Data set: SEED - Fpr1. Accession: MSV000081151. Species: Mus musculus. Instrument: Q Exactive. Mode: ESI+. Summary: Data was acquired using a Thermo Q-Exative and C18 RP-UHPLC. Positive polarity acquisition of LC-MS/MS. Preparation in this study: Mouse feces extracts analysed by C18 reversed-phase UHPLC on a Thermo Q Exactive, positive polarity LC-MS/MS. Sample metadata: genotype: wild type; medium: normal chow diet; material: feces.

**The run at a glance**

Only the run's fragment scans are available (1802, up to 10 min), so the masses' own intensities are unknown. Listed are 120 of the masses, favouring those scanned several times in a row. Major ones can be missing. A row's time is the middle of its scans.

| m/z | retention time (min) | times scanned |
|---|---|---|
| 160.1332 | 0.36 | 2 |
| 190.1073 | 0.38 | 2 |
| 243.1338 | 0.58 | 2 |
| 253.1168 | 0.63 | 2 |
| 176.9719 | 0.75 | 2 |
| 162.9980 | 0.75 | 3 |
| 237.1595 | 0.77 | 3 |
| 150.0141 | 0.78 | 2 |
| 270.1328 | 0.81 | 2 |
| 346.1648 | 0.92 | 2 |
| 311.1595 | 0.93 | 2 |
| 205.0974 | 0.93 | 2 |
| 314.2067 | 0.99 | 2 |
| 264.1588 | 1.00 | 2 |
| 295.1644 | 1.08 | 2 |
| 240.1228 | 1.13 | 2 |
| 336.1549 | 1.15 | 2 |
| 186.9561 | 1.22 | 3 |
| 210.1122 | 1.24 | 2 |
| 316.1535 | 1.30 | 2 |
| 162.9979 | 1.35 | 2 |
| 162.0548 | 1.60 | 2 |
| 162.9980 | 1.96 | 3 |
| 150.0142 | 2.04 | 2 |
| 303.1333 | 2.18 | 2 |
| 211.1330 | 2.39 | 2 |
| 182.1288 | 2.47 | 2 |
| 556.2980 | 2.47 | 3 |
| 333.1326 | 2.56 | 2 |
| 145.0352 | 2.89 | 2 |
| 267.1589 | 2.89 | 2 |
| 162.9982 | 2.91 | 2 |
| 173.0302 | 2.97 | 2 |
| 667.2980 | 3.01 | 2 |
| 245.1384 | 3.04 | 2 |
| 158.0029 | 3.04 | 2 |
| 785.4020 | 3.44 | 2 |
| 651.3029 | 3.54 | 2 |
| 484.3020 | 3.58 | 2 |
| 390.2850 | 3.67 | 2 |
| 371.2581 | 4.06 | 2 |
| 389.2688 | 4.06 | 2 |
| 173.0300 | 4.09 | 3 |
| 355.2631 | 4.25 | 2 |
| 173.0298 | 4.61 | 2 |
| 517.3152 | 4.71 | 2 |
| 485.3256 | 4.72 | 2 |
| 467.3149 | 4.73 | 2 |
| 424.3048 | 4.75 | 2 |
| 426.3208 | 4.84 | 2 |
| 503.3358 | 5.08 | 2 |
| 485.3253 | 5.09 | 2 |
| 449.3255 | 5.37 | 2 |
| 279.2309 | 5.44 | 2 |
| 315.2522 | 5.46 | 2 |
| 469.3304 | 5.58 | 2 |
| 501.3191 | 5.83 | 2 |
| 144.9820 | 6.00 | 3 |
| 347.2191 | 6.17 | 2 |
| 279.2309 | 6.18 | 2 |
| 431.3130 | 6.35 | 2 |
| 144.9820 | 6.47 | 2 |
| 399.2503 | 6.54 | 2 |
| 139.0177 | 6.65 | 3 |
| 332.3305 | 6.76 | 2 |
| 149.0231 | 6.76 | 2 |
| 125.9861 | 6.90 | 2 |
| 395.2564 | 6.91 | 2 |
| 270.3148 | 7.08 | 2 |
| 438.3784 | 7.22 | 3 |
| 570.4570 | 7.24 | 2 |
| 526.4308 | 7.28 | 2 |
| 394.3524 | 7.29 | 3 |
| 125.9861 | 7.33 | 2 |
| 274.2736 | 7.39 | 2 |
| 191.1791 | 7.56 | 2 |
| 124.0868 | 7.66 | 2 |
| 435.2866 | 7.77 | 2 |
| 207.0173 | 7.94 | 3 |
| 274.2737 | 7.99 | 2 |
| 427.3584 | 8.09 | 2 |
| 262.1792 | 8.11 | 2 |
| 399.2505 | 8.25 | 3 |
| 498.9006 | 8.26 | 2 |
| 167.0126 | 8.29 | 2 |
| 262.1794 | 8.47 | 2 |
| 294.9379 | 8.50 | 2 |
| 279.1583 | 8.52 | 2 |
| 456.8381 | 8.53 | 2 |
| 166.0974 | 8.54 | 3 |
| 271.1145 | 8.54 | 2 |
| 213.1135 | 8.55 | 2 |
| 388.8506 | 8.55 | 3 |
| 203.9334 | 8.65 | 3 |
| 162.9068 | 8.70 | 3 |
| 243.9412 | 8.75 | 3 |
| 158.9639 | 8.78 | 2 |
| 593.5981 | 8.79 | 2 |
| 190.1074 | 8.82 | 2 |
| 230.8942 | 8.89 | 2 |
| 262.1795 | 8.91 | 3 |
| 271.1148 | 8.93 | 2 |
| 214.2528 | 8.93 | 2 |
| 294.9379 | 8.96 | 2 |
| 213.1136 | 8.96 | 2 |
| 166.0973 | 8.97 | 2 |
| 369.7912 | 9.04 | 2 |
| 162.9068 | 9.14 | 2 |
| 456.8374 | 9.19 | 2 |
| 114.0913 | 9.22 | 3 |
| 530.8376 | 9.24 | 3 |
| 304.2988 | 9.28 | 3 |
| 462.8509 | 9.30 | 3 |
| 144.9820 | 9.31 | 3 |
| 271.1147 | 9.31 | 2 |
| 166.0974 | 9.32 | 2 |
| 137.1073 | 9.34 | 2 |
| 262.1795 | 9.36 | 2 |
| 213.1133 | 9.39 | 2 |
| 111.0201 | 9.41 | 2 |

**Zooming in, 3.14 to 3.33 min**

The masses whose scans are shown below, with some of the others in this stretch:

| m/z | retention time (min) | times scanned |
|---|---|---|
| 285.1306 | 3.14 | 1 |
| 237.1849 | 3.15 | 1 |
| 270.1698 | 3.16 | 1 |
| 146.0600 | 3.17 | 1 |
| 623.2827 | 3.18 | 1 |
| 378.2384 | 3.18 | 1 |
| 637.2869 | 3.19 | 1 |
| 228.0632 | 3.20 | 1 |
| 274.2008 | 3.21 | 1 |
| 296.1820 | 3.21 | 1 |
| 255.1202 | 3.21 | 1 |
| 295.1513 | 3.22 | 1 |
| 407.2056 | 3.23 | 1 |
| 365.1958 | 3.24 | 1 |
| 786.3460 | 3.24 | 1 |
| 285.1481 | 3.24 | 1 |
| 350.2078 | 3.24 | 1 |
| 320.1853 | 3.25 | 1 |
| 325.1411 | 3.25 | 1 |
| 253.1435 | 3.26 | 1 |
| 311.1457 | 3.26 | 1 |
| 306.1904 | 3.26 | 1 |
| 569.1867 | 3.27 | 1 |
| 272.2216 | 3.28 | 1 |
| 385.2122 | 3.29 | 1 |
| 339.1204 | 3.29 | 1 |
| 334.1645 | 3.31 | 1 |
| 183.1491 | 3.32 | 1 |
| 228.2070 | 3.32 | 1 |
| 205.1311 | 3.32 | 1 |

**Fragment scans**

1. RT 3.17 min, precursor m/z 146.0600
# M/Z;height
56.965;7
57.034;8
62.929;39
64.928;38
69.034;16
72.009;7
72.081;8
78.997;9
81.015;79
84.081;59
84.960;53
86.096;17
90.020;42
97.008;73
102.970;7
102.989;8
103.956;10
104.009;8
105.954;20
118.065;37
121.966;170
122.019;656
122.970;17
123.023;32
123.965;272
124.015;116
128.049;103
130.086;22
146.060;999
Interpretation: Best ion formula, uncertain: C9H8NO+. Some main peaks are unassigned, so the spectrum may be mixed.

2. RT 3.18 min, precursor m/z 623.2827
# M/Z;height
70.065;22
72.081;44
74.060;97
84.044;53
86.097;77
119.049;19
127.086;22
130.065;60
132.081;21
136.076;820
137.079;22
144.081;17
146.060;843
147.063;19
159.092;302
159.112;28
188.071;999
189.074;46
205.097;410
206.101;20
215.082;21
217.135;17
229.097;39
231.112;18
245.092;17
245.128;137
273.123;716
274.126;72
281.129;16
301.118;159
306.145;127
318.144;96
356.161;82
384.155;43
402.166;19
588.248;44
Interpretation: Best ion formula, uncertain: C31H39N6O8+. Estimated probability 0.76.
Peak formulas, by exact mass: 72.081: C4H10N+; 74.060: C3H8NO+; 84.044: C4H6NO+; 86.097: C5H12N+; 130.065: C9H8N+; 136.076: C8H10NO+; 146.060: C9H8NO+; 159.092: C10H11N2+; 188.071: C11H10NO2+; 205.097: C11H13N2O2+; 245.128: C14H17N2O2+; 273.123: C15H17N2O3+; 301.118: C16H17N2O4+; 306.145: C15H20N3O4+; 318.144: C16H20N3O4+; 356.161: C19H22N3O4+; 384.155: C20H22N3O5+; 588.248: C31H34N5O7+ (H2O + NH3 lost)

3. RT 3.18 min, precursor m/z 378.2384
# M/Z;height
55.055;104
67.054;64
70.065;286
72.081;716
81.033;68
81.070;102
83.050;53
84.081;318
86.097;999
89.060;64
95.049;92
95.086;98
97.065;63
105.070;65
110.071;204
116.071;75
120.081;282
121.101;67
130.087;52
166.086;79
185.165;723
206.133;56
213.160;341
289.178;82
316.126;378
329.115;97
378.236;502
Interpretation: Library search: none. Tentative formulas, best first: C20H32N3O4+ 0.45. Small ions: 130.087 C6H12NO2+, 121.101 C9H13+, 120.081 C8H10N+, 116.071 C5H10NO2+, 110.071 C5H8N3+, 105.070 C8H9+, 97.065 C6H9O+, 95.086 C7H11+, 95.049 C6H7O+, 89.060 C4H9O2+, 86.097 C5H12N+, 84.081 C5H10N+, 83.050 C5H7O+, 81.070 C6H9+, 81.033 C5H5O+, 72.081 C4H10N+, 70.065 C4H8N+, 67.054 C5H7+, 55.055 C4H7+. Commonly read as 120.081 (phenylalanine immonium), 110.071 (histidine immonium), 86.097 (leucine or isoleucine immonium), though other structures fit.

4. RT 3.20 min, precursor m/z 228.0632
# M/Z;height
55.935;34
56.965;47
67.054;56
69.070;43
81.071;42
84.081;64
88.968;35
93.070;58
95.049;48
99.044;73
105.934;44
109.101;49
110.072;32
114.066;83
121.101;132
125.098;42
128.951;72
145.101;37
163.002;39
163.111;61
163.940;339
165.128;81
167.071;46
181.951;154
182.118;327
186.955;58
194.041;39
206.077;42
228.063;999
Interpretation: Likely inorganic or metal-containing ion. This scan alone may not settle the call. Estimated probability 0.78.

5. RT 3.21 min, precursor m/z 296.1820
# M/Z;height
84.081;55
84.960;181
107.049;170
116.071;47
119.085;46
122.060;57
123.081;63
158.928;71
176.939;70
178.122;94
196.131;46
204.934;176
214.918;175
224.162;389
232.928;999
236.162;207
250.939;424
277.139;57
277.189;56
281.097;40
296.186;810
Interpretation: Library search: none. No formula scored well. Neutral losses: C2H4O2 to 236.162. Small ions: 84.081 C5H10N+.

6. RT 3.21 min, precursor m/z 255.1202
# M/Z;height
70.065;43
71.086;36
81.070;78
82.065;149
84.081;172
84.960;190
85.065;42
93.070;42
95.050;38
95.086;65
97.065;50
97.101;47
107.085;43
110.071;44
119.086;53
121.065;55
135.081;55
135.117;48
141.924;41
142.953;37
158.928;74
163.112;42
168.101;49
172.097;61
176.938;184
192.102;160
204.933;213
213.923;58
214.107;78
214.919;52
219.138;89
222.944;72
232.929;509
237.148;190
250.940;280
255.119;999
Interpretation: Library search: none. No formula scored well. Small ions: 119.086 C9H11+, 97.101 C7H13+, 97.065 C6H9O+, 95.086 C7H11+, 93.070 C7H9+, 85.065 C5H9O+, 84.081 C5H10N+, 82.065 C5H8N+, 81.070 C6H9+, 71.086 C5H11+, 70.065 C4H8N+. Commonly read as 84.081 (lysine or pipecolate immonium), though other structures fit.

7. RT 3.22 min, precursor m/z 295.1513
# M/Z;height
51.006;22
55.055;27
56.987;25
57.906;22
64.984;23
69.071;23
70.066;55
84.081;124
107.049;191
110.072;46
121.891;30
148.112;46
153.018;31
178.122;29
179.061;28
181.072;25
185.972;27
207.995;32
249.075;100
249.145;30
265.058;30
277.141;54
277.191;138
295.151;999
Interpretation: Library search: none. No formula scored well. Neutral losses: H2O to 277.141, CH2O2 to 249.145. Small ions: 148.112 C10H14N+, 84.081 C5H10N+, 70.066 C4H8N+, 69.071 C5H9+, 55.055 C4H7+. Commonly read as 84.081 (lysine or pipecolate immonium), 70.066 (proline immonium), though other structures fit.

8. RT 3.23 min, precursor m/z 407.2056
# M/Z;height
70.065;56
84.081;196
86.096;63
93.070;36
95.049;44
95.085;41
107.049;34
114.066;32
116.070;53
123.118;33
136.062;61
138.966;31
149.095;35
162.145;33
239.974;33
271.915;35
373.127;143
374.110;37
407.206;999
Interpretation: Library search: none. No formula scored well. Small ions: 116.070 C5H10NO2+, 114.066 C4H8N3O+, 107.049 C7H7O+, 95.085 C7H11+, 95.049 C6H7O+, 93.070 C7H9+, 86.096 C5H12N+, 84.081 C5H10N+, 70.065 C4H8N+. Commonly read as 86.096 (leucine or isoleucine immonium), 84.081 (lysine or pipecolate immonium), 70.065 (proline immonium), though other structures fit.

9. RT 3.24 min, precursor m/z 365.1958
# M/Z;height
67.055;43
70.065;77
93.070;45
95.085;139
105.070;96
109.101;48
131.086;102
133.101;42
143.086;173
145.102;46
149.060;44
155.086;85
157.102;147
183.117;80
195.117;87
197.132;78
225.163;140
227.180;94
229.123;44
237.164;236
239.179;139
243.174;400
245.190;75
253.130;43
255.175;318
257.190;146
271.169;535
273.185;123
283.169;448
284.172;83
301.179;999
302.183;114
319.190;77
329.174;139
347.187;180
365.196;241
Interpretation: C20H29O6+; most likely C20H28O6 as [M+H]+. No structure assigned. Estimated probability 0.94.
Peak formulas, by exact mass: 67.055: C5H7+; 93.070: C7H9+; 95.085: C7H11+; 105.070: C8H9+; 109.101: C8H13+; 131.086: C10H11+; 133.101: C10H13+; 143.086: C11H11+; 145.102: C11H13+; 149.060: C9H9O2+; 155.086: C12H11+; 157.102: C12H13+; 183.117: C14H15+; 195.117: C15H15+; 197.132: C15H17+; 225.163: C17H21+; 227.180: C17H23+; 229.123: C15H17O2+; 237.164: C18H21+; 239.179: C18H23+; 243.174: C17H23O+; 245.190: C17H25O+; 255.175: C18H23O+; 257.190: C18H25O+; 271.169: C18H23O2+ (C2H6O4 lost); 273.185: C18H25O2+ (C2H4O4 lost); 283.169: C19H23O2+; 301.179: C19H25O3+ (CH2O2 + H2O lost); 319.190: C19H27O4+ (CH2O2 lost); 329.174: C20H25O4+ (2 H2O lost); 347.187: C20H27O5+ (H2O lost); 365.196: precursor
Structure candidates for C20H28O6 [M+H]+, most likely first: gibberellin A44 diacid, C=C1CC23CC1(O)CCC2C1(CO)CCCC(C)(C(=O)O)C1C3C(=O)O, p=0.14; not listed, p=0.86

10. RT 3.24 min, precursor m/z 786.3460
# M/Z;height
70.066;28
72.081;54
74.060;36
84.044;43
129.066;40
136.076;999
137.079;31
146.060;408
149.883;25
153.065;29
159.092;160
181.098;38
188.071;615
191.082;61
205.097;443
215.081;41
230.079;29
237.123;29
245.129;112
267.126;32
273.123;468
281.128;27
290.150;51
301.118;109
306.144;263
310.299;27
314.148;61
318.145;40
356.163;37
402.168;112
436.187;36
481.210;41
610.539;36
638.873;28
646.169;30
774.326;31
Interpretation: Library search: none. No formula scored well. Small ions: 159.092 C10H11N2+, 136.076 C8H10NO+, 72.081 C4H10N+. Commonly read as 159.092 (tryptophan immonium), 136.076 (tyrosine immonium), though other structures fit.

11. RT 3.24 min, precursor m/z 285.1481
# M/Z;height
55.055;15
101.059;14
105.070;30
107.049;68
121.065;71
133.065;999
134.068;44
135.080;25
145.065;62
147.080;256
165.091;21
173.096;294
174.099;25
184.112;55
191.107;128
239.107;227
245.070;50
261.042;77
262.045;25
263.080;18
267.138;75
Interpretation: Ion formula C18H21O3+; adduct and structure open. Estimated probability 1.00.
Peak formulas, by exact mass: 107.049: C7H7O+; 121.065: C8H9O+; 133.065: C9H9O+; 145.065: C10H9O+; 147.080: C10H11O+; 173.096: C12H13O+; 191.107: C12H15O2+ (C6H6O lost); 239.107: C16H15O2+ (C2H6O lost); 267.138: C18H19O2+ (H2O lost)

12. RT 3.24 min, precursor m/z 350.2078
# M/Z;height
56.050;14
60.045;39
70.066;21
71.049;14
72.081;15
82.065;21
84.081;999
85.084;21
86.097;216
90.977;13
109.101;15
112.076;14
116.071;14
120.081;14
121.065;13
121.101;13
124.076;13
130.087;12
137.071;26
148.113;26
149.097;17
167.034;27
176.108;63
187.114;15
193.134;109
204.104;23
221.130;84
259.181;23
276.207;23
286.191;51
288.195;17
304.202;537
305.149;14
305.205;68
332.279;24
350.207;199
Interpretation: Best ion formula, uncertain: C18H28N3O4+. Estimated probability 0.77.
Peak formulas, by exact mass: 84.081: C5H10N+; 86.097: C5H12N+; 176.108: C11H14NO+; 193.134: C11H17N2O+; 286.191: C17H24N3O+ (CH2O2 + H2O lost); 304.202: C17H26N3O2+ (CH2O2 lost); 350.207: precursor

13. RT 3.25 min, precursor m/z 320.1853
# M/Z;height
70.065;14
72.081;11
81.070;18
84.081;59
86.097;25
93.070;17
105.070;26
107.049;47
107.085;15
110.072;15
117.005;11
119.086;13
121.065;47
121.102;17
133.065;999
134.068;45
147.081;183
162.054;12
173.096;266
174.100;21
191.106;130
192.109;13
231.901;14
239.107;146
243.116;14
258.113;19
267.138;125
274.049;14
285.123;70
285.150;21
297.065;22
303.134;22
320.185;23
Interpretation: C18H26NO4+; most likely C18H22O4 as [M+NH4]+. No structure assigned. Estimated probability 0.99.
Peak formulas, by exact mass: 107.049: C7H7O+; 121.065: C8H9O+; 133.065: C9H9O+; 147.081: C10H11O+; 173.096: C12H13O+; 191.106: C12H15O2+; 239.107: C16H15O2+; 267.138: C18H19O2+ (2 H2O + NH3 lost); 320.185: precursor

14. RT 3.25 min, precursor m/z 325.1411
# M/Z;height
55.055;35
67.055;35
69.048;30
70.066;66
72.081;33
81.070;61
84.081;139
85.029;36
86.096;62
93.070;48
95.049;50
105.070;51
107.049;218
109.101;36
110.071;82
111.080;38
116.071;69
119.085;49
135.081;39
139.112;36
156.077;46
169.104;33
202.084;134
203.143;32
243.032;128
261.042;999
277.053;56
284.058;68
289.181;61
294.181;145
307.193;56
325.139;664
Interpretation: Appears at about the same time as scan 13, and together they fit one molecule, C18H22O4, as [M+NH4]+ there and [M+Na]+ here. Going by this scan only: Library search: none. No formula scored well. Small ions: 116.071 C5H10NO2+, 107.049 C7H7O+, 105.070 C8H9+, 95.049 C6H7O+, 86.096 C5H12N+, 84.081 C5H10N+, 81.070 C6H9+, 70.066 C4H8N+.

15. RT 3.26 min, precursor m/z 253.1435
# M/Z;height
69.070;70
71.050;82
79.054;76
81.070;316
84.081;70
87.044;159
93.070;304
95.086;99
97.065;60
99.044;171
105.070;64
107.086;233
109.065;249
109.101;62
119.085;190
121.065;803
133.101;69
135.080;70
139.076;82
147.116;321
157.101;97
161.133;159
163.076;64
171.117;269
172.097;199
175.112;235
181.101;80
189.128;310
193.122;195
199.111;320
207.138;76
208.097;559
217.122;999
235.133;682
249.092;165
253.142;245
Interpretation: Ion formula C14H21O4+; adduct and structure open. Estimated probability 1.00.
Peak formulas, by exact mass: 69.070: C5H9+; 71.050: C4H7O+; 79.054: C6H7+; 81.070: C6H9+; 87.044: C4H7O2+; 93.070: C7H9+; 95.086: C7H11+; 97.065: C6H9O+; 99.044: C5H7O2+; 105.070: C8H9+; 107.086: C8H11+; 109.065: C7H9O+; 109.101: C8H13+; 119.085: C9H11+; 121.065: C8H9O+; 133.101: C10H13+; 135.080: C9H11O+; 139.076: C8H11O2+; 147.116: C11H15+; 157.101: C12H13+; 161.133: C12H17+ (C2H4O4 lost); 163.076: C10H11O2+ (C4H10O2 lost); 171.117: C13H15+; 175.112: C12H15O+ (C2H6O3 lost); 181.101: C14H13+; 189.128: C13H17O+ (CH2O2 + H2O lost); 193.122: C12H17O2+ (C2H4O2 lost); 199.111: C14H15O+ (3 H2O lost); 207.138: C13H19O2+ (CH2O2 lost); 217.122: C14H17O2+ (2 H2O lost); 235.133: C14H19O3+ (H2O lost); 253.142: precursor

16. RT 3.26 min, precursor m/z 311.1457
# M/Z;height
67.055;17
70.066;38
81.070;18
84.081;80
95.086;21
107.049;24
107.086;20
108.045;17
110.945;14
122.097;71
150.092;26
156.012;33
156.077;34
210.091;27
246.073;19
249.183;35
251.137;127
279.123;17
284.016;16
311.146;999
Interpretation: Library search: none. No formula scored well. Small ions: 108.045 C6H6NO+, 107.086 C8H11+, 95.086 C7H11+, 84.081 C5H10N+, 81.070 C6H9+, 70.066 C4H8N+, 67.055 C5H7+. Commonly read as 84.081 (lysine or pipecolate immonium), 70.066 (proline immonium), though other structures fit.

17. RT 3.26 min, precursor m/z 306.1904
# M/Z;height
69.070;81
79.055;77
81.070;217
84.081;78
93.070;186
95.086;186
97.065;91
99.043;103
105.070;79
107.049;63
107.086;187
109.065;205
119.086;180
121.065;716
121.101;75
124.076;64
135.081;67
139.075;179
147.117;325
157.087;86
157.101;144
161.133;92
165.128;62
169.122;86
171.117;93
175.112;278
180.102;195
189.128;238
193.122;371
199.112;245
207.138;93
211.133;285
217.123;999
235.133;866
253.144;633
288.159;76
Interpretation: C14H28NO6+; most likely C14H24O6 as [M+NH4]+. No structure assigned. Estimated probability 0.98.
Peak formulas, by exact mass: 69.070: C5H9+; 79.055: C6H7+; 81.070: C6H9+; 93.070: C7H9+; 95.086: C7H11+; 97.065: C6H9O+; 99.043: C5H7O2+; 105.070: C8H9+; 107.049: C7H7O+; 107.086: C8H11+; 109.065: C7H9O+; 119.086: C9H11+; 121.065: C8H9O+; 121.101: C9H13+; 135.081: C9H11O+; 139.075: C8H11O2+; 147.117: C11H15+; 157.087: C8H13O3+; 157.101: C12H13+; 161.133: C12H17+; 165.128: C11H17O+; 169.122: C10H17O2+; 171.117: C13H15+; 175.112: C12H15O+; 189.128: C13H17O+; 193.122: C12H17O2+; 207.138: C13H19O2+; 211.133: C12H19O3+; 217.123: C14H17O2+; 235.133: C14H19O3+; 253.144: C14H21O4+ (2 H2O + NH3 lost)
Structure candidates for C14H24O6 [M+NH4]+, most likely first: 3,10-dihydroxy-4,9-dimethyldodec-6-enedioic acid, CC(CC=CCC(C)C(O)CC(=O)O)C(O)CC(=O)O, p=0.29; not listed, p=0.71

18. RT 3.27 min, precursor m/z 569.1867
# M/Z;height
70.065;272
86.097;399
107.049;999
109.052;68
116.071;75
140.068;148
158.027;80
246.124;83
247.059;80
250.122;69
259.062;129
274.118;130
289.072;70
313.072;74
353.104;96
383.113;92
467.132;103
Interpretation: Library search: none. No formula scored well. Small ions: 116.071 C5H10NO2+, 107.049 C7H7O+, 86.097 C5H12N+, 70.065 C4H8N+. Commonly read as 86.097 (leucine or isoleucine immonium), 70.065 (proline immonium), though other structures fit.

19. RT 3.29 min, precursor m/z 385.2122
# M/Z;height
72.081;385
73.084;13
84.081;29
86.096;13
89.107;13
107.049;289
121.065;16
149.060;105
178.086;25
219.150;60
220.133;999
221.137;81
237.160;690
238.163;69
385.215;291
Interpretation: Ion formula C22H29N2O4+; adduct and structure open. Estimated probability 0.98.
Peak formulas, by exact mass: 72.081: C4H10N+; 107.049: C7H7O+; 149.060: C9H9O2+; 219.150: C13H19N2O+; 220.133: C13H18NO2+; 237.160: C13H21N2O2+; 385.215: precursor

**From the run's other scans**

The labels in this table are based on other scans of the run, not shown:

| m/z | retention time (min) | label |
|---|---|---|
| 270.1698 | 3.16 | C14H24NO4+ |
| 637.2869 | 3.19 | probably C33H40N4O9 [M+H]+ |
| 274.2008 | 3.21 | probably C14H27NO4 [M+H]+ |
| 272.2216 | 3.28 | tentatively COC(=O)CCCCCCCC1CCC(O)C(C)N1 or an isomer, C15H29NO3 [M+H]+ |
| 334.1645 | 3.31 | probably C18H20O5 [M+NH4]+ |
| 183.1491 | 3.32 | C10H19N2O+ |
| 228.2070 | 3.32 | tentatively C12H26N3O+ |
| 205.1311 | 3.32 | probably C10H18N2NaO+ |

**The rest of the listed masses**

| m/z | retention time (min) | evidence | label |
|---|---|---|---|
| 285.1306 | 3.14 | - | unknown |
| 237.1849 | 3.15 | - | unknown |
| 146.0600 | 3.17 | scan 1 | tentatively C9H8NO+ (the spectrum may be mixed) |
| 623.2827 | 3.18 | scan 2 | tentatively C31H39N6O8+ |
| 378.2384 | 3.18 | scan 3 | unknown |
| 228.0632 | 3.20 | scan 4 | probably an inorganic or metal-containing ion |
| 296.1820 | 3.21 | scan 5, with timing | probably [M+Na]+ of the molecule that gives 274.2008 (C14H27NO4) |
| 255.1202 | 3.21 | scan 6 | unknown |
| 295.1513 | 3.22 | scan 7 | unknown |
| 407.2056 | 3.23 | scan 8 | unknown |
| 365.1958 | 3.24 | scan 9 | probably C20H28O6 [M+H]+ |
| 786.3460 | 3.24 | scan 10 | unknown |
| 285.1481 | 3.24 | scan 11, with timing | probably [M+H-H2O]+ of the molecule that gives 320.1853 (C18H22O4) |
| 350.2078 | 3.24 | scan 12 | tentatively C18H28N3O4+ |
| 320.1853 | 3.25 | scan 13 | probably C18H22O4 [M+NH4]+ |
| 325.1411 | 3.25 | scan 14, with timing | probably [M+Na]+ of the molecule that gives 320.1853 (C18H22O4) |
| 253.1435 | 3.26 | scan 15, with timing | probably [M+H-2H2O]+ of the molecule that gives 306.1904 (C14H24O6) |
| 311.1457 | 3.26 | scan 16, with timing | probably [M+Na]+ of the molecule that gives 306.1904 (C14H24O6) |
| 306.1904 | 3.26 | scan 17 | probably C14H24O6 [M+NH4]+ |
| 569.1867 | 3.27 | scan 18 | unknown |
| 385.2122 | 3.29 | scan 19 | C22H29N2O4+ |
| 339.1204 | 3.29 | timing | probably [M+Na]+ of the molecule that gives 334.1645 (C18H20O5) |

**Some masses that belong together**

- At 3.21 min, 2 masses probably come from one molecule, C14H27NO4: 274.2008 [M+H]+ and 296.1820 [M+Na]+.
- At 3.25 min, 3 masses probably come from one molecule, C18H22O4: 320.1853 [M+NH4]+, 325.1411 [M+Na]+ and 285.1481 [M+H-H2O]+.
- At 3.26 min, 3 masses probably come from one molecule, C14H24O6: 306.1904 [M+NH4]+, 311.1457 [M+Na]+ and 253.1435 [M+H-2H2O]+.
- At 3.31 min, 2 masses probably come from one molecule, C18H20O5: 334.1645 [M+NH4]+ and 339.1204 [M+Na]+.